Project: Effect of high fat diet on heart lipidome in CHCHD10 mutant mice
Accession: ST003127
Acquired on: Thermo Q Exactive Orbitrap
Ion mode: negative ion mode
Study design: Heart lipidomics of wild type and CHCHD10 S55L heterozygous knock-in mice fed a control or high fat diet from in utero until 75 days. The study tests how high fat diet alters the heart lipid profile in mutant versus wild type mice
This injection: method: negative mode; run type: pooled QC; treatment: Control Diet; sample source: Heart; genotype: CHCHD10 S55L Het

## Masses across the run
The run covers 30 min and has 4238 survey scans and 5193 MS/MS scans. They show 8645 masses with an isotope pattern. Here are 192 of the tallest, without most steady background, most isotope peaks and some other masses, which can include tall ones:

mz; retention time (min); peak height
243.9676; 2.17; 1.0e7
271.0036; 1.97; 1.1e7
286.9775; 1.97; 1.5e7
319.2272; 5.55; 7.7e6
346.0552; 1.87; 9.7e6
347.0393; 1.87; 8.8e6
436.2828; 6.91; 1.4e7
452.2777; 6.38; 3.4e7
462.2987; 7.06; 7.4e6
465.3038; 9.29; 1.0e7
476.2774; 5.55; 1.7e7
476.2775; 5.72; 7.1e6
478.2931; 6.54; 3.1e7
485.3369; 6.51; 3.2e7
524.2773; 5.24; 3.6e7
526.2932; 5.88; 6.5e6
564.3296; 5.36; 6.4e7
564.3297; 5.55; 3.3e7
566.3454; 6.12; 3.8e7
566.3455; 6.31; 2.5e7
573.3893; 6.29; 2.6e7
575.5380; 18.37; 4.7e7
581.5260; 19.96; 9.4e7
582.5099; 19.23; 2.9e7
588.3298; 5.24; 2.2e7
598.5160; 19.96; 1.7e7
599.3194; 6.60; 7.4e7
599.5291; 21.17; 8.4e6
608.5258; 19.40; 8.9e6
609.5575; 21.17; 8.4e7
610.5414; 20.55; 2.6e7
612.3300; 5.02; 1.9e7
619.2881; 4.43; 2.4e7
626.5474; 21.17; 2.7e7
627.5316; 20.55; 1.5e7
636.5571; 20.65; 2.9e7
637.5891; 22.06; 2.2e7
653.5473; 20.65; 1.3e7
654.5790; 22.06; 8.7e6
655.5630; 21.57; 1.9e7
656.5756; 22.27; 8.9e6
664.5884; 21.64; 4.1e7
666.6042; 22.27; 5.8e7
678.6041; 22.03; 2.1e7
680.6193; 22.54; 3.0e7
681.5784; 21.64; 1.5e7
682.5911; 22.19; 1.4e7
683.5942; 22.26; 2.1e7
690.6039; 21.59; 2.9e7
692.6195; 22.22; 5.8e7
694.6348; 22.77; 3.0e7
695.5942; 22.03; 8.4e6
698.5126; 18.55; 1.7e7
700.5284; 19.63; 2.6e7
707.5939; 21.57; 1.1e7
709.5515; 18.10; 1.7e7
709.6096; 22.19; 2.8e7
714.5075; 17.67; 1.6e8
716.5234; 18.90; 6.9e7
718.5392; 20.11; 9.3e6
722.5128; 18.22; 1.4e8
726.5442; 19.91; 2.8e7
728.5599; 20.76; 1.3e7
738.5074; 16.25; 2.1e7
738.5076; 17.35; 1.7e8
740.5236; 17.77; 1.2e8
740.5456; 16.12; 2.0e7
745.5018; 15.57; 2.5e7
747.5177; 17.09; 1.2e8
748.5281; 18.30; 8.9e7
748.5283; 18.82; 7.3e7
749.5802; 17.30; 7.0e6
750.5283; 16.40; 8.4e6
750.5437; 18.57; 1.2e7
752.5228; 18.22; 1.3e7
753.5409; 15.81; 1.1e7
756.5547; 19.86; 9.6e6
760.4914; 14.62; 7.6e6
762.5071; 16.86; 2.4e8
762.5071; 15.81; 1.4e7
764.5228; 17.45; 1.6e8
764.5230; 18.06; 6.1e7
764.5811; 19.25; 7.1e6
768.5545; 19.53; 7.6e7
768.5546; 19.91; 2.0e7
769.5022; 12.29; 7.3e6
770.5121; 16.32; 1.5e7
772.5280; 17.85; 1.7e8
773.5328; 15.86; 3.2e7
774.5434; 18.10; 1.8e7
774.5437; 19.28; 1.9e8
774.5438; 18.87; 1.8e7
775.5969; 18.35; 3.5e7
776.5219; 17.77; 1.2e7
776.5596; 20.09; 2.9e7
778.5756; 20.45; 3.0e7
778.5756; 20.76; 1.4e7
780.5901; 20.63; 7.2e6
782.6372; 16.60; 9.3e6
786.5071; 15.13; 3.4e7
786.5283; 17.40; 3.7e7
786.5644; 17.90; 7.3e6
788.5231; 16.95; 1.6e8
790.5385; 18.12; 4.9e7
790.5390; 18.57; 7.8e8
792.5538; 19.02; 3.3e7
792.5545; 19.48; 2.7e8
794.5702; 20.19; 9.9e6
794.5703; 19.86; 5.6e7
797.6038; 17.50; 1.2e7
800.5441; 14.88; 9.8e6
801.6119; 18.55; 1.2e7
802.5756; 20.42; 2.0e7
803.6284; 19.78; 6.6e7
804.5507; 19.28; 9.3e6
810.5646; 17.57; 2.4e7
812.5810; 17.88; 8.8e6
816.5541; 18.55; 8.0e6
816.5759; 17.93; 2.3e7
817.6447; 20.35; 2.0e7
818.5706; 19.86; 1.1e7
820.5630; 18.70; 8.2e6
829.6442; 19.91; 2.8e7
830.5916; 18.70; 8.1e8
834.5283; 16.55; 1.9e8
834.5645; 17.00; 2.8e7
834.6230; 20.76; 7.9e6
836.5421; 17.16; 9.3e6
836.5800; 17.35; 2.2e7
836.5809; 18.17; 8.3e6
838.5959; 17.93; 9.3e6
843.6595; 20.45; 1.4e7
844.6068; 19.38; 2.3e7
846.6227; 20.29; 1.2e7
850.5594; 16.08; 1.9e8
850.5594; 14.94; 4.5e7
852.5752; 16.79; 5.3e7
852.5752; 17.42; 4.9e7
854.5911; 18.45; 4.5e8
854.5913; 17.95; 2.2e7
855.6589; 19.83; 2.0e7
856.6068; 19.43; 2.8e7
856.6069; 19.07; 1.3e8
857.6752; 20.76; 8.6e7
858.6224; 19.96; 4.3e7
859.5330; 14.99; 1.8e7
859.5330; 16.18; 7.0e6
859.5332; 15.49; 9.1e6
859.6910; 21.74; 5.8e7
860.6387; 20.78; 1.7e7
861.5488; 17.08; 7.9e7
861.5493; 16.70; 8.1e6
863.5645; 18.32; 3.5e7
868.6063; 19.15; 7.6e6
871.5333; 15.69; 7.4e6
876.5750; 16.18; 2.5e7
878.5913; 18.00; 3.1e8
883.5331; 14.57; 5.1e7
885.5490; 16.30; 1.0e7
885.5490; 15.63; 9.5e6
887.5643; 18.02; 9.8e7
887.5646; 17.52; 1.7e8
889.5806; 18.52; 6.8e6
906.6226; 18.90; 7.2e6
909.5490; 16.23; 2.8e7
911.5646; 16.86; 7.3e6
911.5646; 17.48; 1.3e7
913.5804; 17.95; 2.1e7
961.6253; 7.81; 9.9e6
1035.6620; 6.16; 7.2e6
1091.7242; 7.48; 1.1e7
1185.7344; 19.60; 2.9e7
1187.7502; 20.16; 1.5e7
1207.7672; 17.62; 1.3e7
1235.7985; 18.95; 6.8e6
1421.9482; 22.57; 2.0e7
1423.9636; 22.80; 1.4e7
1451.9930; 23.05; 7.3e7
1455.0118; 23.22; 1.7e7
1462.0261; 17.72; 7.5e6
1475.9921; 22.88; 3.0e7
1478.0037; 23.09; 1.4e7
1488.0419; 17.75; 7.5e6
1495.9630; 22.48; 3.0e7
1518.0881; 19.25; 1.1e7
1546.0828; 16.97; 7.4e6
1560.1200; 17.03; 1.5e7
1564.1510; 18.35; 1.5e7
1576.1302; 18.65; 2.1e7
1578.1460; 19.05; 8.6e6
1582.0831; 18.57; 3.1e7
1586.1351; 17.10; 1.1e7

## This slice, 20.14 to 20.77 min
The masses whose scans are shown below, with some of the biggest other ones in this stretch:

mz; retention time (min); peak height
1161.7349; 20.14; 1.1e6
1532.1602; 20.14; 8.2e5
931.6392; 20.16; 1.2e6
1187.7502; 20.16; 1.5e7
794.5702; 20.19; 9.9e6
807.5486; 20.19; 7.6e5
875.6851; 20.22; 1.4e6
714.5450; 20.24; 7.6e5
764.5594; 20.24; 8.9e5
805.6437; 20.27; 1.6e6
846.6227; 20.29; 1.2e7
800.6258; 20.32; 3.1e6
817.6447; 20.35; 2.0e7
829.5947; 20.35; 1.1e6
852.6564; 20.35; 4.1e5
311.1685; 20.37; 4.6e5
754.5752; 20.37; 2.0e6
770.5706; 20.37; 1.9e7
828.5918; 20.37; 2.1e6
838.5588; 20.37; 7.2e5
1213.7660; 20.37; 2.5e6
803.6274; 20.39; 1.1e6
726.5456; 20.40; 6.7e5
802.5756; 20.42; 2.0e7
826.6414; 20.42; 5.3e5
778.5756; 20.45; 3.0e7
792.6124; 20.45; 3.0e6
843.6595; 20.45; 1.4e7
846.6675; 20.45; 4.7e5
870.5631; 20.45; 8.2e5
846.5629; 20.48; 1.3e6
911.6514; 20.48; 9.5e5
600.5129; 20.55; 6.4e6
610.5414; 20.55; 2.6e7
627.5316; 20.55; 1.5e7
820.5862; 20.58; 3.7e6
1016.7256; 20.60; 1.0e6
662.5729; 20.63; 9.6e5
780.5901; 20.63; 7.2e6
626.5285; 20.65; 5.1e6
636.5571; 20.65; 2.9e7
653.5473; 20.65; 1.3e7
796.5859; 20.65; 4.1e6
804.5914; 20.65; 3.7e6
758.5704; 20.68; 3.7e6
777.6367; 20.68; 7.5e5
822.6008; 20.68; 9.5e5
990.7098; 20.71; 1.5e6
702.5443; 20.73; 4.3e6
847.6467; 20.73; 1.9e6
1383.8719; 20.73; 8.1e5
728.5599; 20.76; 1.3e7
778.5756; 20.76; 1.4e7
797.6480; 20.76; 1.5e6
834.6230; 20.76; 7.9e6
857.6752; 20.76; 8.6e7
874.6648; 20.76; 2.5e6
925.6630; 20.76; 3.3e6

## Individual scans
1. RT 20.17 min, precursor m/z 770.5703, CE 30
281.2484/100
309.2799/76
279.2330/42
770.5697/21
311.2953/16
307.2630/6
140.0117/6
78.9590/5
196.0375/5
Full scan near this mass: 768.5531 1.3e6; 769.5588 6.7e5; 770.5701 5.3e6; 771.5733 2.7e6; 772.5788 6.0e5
Lipid: PE 18:1_20:1 (C43H82NO8P, [M-H]-). Chain lengths come from the fragments; sn-positions and double-bond positions are open.

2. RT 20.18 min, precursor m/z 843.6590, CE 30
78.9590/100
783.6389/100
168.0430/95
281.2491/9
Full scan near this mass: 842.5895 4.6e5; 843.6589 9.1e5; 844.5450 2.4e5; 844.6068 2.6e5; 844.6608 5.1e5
sphingomyelin; SM 41:2;O2; C46H91N2O6P; [M+HCOO]-.

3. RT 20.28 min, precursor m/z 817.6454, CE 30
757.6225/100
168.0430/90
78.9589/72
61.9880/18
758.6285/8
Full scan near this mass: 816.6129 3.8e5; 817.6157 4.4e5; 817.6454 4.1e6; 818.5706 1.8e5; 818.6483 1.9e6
sphingomyelin; SM 39:1;O2; C44H89N2O6P; [M+HCOO]-.

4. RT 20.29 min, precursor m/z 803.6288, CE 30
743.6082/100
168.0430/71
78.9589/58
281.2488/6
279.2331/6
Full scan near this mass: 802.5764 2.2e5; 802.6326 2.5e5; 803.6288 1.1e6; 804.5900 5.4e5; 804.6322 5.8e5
SM 38:1;O2, C43H87N2O6P, [M+HCOO]-; sphingomyelin by its class-specific fragments.

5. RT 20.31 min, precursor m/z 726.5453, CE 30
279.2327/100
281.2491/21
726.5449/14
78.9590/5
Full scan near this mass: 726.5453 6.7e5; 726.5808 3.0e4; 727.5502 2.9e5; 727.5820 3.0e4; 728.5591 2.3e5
Likely formula C41H78NO7P ([M-H]-, ion C41H77NO7P-).

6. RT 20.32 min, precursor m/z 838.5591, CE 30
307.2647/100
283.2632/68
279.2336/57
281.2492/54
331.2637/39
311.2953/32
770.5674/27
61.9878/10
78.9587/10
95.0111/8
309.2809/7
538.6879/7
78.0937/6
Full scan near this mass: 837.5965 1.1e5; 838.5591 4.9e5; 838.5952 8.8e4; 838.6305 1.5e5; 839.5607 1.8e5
Comes out with scan 1, and the two masses fit one molecule, C43H82NO8P, as [M-H]- there and [M-H+HCOONa]- here. Going by this scan only: Ion formula probably C46H81NO10P-.

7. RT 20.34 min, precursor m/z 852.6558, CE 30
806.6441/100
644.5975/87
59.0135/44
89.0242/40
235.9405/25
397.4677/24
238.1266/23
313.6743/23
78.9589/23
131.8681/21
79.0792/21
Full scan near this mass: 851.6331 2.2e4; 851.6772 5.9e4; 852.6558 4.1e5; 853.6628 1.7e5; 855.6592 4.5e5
Not annotated.

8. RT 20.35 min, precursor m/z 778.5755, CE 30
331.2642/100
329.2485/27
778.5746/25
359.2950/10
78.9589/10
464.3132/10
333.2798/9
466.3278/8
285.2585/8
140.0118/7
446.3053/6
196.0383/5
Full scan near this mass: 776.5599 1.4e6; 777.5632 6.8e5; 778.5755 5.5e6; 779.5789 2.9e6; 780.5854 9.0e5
Likely formula C45H82NO7P ([M-H]-, ion C45H81NO7P-).

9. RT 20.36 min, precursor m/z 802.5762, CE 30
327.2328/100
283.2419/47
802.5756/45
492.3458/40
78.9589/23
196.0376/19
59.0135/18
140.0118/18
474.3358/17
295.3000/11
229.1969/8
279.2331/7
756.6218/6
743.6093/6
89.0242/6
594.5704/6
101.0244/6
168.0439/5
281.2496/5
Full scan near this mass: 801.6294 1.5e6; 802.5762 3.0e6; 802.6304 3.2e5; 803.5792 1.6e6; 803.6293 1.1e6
Likely formula C47H82NO7P ([M-H]-, ion C47H81NO7P-).

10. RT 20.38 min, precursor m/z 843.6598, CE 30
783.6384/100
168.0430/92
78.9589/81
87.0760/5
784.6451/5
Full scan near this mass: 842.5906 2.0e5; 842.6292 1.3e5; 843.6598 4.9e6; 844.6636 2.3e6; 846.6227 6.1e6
Level 3: SM 41:2;O2 | C46H91N2O6P | [M+HCOO]-. Only the total of carbons and double bonds is known.

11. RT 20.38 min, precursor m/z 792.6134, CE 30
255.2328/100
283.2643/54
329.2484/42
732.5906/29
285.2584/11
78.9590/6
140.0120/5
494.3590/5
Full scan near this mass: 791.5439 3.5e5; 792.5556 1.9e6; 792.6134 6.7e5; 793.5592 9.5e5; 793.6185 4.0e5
Tentatively the lipid PC O-34:0 (C42H86NO7P, [M+HCOO]-). The spectrum may be mixed.

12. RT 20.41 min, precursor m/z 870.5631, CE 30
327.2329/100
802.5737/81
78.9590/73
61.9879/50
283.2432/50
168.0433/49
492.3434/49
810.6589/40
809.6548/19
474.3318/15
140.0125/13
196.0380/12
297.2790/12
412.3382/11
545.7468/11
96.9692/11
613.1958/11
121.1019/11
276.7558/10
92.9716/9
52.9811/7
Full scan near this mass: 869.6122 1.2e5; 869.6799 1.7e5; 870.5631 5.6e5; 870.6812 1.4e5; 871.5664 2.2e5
Comes out with scan 9, and the two masses fit one molecule, C47H82NO7P, as [M-H]- there and [M-H+HCOONa]- here. So this ion is probably C48H82NNaO9P-.

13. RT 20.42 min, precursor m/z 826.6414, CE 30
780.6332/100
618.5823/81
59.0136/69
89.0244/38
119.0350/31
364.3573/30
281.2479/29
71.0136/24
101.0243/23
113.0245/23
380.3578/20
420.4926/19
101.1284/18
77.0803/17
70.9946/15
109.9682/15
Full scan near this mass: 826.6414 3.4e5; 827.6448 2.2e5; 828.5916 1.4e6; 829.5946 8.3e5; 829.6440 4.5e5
The ion is C47H88NO10-.

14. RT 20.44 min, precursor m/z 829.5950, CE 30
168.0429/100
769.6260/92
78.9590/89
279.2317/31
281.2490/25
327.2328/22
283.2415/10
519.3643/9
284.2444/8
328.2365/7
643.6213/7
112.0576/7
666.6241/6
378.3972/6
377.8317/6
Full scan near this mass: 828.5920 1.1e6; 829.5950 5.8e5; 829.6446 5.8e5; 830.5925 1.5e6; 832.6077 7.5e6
Tentatively the lipid PE O-44:8 (C49H84NO7P, [M-H]-). What was isolated is the M+1 isotope of that ion. The spectrum may be mixed.

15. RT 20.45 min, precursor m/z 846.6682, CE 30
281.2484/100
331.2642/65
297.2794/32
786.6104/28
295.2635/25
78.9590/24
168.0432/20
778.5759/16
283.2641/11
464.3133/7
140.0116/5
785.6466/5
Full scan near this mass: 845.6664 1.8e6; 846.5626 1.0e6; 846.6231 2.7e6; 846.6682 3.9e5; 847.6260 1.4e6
Tentatively the lipid HexCer 39:0;O3 (C45H89NO9, [M+CH3COO]-). The spectrum may be mixed.

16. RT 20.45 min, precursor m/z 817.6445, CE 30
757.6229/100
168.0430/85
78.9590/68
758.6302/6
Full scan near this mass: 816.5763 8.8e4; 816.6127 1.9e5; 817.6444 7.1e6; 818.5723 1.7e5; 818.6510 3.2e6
SM 39:1;O2, C44H89N2O6P, [M+HCOO]-; sphingomyelin by its class-specific fragments. Sum composition; the individual chains are not resolved.

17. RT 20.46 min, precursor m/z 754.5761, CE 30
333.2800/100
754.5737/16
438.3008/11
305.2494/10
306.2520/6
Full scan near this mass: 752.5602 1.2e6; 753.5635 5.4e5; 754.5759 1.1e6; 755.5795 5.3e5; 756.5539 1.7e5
Tentatively the lipid PE O-38:3 (C43H82NO7P, [M-H]-).

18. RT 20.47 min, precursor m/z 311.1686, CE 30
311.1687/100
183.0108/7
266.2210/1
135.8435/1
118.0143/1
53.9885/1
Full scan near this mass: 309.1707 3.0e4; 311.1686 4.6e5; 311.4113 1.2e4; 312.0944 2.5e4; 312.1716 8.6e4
Ion formula probably C17H27O3S-. A better scan would help confirm this.

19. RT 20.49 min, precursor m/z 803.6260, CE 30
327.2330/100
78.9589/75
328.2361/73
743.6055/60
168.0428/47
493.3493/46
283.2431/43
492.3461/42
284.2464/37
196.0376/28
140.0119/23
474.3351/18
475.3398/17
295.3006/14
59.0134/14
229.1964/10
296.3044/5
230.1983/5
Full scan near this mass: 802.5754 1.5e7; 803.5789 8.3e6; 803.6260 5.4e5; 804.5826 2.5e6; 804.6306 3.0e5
Precursor loses C2H4O2 to 743.6055. Ion formula probably C44H88N2O8P-. A better scan would help confirm this. The spectrum may be mixed.

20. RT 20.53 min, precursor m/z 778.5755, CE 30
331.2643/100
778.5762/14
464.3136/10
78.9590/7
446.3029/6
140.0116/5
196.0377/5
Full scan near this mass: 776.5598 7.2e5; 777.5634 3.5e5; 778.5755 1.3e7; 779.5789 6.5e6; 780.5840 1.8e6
The ion is C45H81NO7P-. Class: Glycerophospholipids.

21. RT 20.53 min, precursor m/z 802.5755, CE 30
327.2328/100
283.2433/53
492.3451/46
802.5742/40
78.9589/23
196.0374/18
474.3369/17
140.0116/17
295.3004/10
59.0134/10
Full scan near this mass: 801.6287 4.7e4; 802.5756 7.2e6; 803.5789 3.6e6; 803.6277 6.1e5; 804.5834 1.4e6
Likely formula C47H82NO7P ([M-H]-, ion C47H81NO7P-).

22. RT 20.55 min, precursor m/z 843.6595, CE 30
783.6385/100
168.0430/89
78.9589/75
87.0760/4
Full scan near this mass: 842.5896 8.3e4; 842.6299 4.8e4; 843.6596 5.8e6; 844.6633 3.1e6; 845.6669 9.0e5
Level 3: SM 41:2;O2 | C46H91N2O6P | [M+HCOO]-.

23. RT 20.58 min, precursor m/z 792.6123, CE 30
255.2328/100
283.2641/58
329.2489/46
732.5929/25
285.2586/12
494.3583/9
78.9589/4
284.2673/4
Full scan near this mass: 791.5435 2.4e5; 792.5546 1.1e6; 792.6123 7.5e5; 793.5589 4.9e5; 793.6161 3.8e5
Tentatively the lipid PC O-34:0 (C42H86NO7P, [M+HCOO]-). The spectrum may be mixed.

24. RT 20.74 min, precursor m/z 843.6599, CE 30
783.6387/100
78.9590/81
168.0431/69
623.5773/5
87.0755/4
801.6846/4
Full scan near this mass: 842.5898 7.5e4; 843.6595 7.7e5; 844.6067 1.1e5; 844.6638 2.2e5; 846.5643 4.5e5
SM 41:2;O2, C46H91N2O6P, [M+HCOO]-; sphingomyelin by its class-specific fragments.

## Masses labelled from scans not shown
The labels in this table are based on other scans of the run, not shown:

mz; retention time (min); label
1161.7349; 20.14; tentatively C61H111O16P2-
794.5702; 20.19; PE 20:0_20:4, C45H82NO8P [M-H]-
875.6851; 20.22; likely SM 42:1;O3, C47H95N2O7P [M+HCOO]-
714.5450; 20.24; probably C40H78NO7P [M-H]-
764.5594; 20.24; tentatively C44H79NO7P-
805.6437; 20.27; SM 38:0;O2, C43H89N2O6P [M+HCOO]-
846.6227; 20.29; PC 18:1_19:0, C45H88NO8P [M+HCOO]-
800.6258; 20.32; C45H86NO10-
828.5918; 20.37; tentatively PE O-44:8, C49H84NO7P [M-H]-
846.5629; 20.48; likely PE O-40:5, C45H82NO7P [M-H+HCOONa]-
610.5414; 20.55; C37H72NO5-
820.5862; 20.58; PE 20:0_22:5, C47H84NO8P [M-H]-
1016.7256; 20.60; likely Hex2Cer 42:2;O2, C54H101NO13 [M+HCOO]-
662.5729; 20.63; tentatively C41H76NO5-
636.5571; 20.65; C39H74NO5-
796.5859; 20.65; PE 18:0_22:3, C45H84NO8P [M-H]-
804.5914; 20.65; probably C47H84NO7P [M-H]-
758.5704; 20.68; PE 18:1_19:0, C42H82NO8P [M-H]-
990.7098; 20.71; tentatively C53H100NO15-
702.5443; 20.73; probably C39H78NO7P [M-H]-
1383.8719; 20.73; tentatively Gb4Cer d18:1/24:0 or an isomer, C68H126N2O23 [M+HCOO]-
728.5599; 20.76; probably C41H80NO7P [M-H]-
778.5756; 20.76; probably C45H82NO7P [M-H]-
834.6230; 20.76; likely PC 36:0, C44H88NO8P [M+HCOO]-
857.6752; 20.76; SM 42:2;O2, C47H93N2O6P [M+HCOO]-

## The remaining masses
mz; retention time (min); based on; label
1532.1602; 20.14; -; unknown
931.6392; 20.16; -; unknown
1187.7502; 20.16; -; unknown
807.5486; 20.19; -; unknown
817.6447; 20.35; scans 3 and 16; SM 39:1;O2, C44H89N2O6P [M+HCOO]-
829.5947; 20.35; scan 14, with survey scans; probably an isotope peak of 828.5918
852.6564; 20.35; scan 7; unknown
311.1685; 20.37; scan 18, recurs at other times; tentatively C17H27O3S- (perhaps background, or a peak's tail)
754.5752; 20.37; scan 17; tentatively PE O-38:3, C43H82NO7P [M-H]-
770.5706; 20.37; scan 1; PE 18:1_20:1, C43H82NO8P [M-H]-
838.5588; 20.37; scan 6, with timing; tentatively C46H81NO10P-, though it may just be [M-H+HCOONa]- of the molecule that gives 770.5706 (PE 18:1_20:1)
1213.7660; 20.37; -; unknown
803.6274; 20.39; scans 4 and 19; SM 38:1;O2, C43H87N2O6P [M+HCOO]-
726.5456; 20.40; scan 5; probably C41H78NO7P [M-H]-
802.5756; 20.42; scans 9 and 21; probably C47H82NO7P [M-H]-
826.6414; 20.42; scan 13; C47H88NO10-
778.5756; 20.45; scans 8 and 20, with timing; probably [M-H]- of the molecule that gives 846.5629 (likely PE O-40:5)
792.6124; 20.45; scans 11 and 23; tentatively PC O-34:0, C42H86NO7P [M+HCOO]- (the spectrum may be mixed)
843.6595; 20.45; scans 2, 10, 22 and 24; SM 41:2;O2, C46H91N2O6P [M+HCOO]-
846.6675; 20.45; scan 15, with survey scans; probably an isotope peak of 843.6595, and not the ion that its scan alone suggests
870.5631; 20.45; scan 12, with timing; probably [M-H+HCOONa]- of the molecule that gives 802.5756 (C47H82NO7P)
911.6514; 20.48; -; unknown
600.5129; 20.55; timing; probably [M+Cl]- of the molecule that gives 610.5414 (C36H71NO3)
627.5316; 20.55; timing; probably [M+NO3]- of the molecule that gives 610.5414 (C36H71NO3)
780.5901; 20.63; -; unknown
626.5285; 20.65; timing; probably [M+Cl]- of the molecule that gives 636.5571 (C38H73NO3)
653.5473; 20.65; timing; probably [M+NO3]- of the molecule that gives 636.5571 (C38H73NO3)
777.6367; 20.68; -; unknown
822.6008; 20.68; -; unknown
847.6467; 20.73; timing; probably [M+Cl]- of the molecule that gives 857.6752 (SM 42:2;O2)
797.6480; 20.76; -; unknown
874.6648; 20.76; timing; probably [M+NO3]- of the molecule that gives 857.6752 (SM 42:2;O2)
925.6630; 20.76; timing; probably [M+HCOO+HCOONa]- of the molecule that gives 857.6752 (SM 42:2;O2)

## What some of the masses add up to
- At 20.42 min, 2 masses probably come from one molecule, C47H82NO7P: 802.5756 [M-H]- and 870.5631 [M-H+HCOONa]-.
- At 20.48 min, 2 masses probably come from one molecule, likely PE O-40:5 (C45H82NO7P): 846.5629 [M-H+HCOONa]- and 778.5756 [M-H]-.
- At 20.55 min, 3 masses probably come from one molecule, C36H71NO3: 610.5414 [M+HCOO]-, 600.5129 [M+Cl]- and 627.5316 [M+NO3]-.
- At 20.65 min, 3 masses probably come from one molecule, C38H73NO3: 636.5571 [M+HCOO]-, 626.5285 [M+Cl]- and 653.5473 [M+NO3]-.
- At 20.76 min, 4 masses probably come from one molecule, SM 42:2;O2 (C47H93N2O6P): 857.6752 [M+HCOO]-, 847.6467 [M+Cl]-, 874.6648 [M+NO3]- and 925.6630 [M+HCOO+HCOONa]-.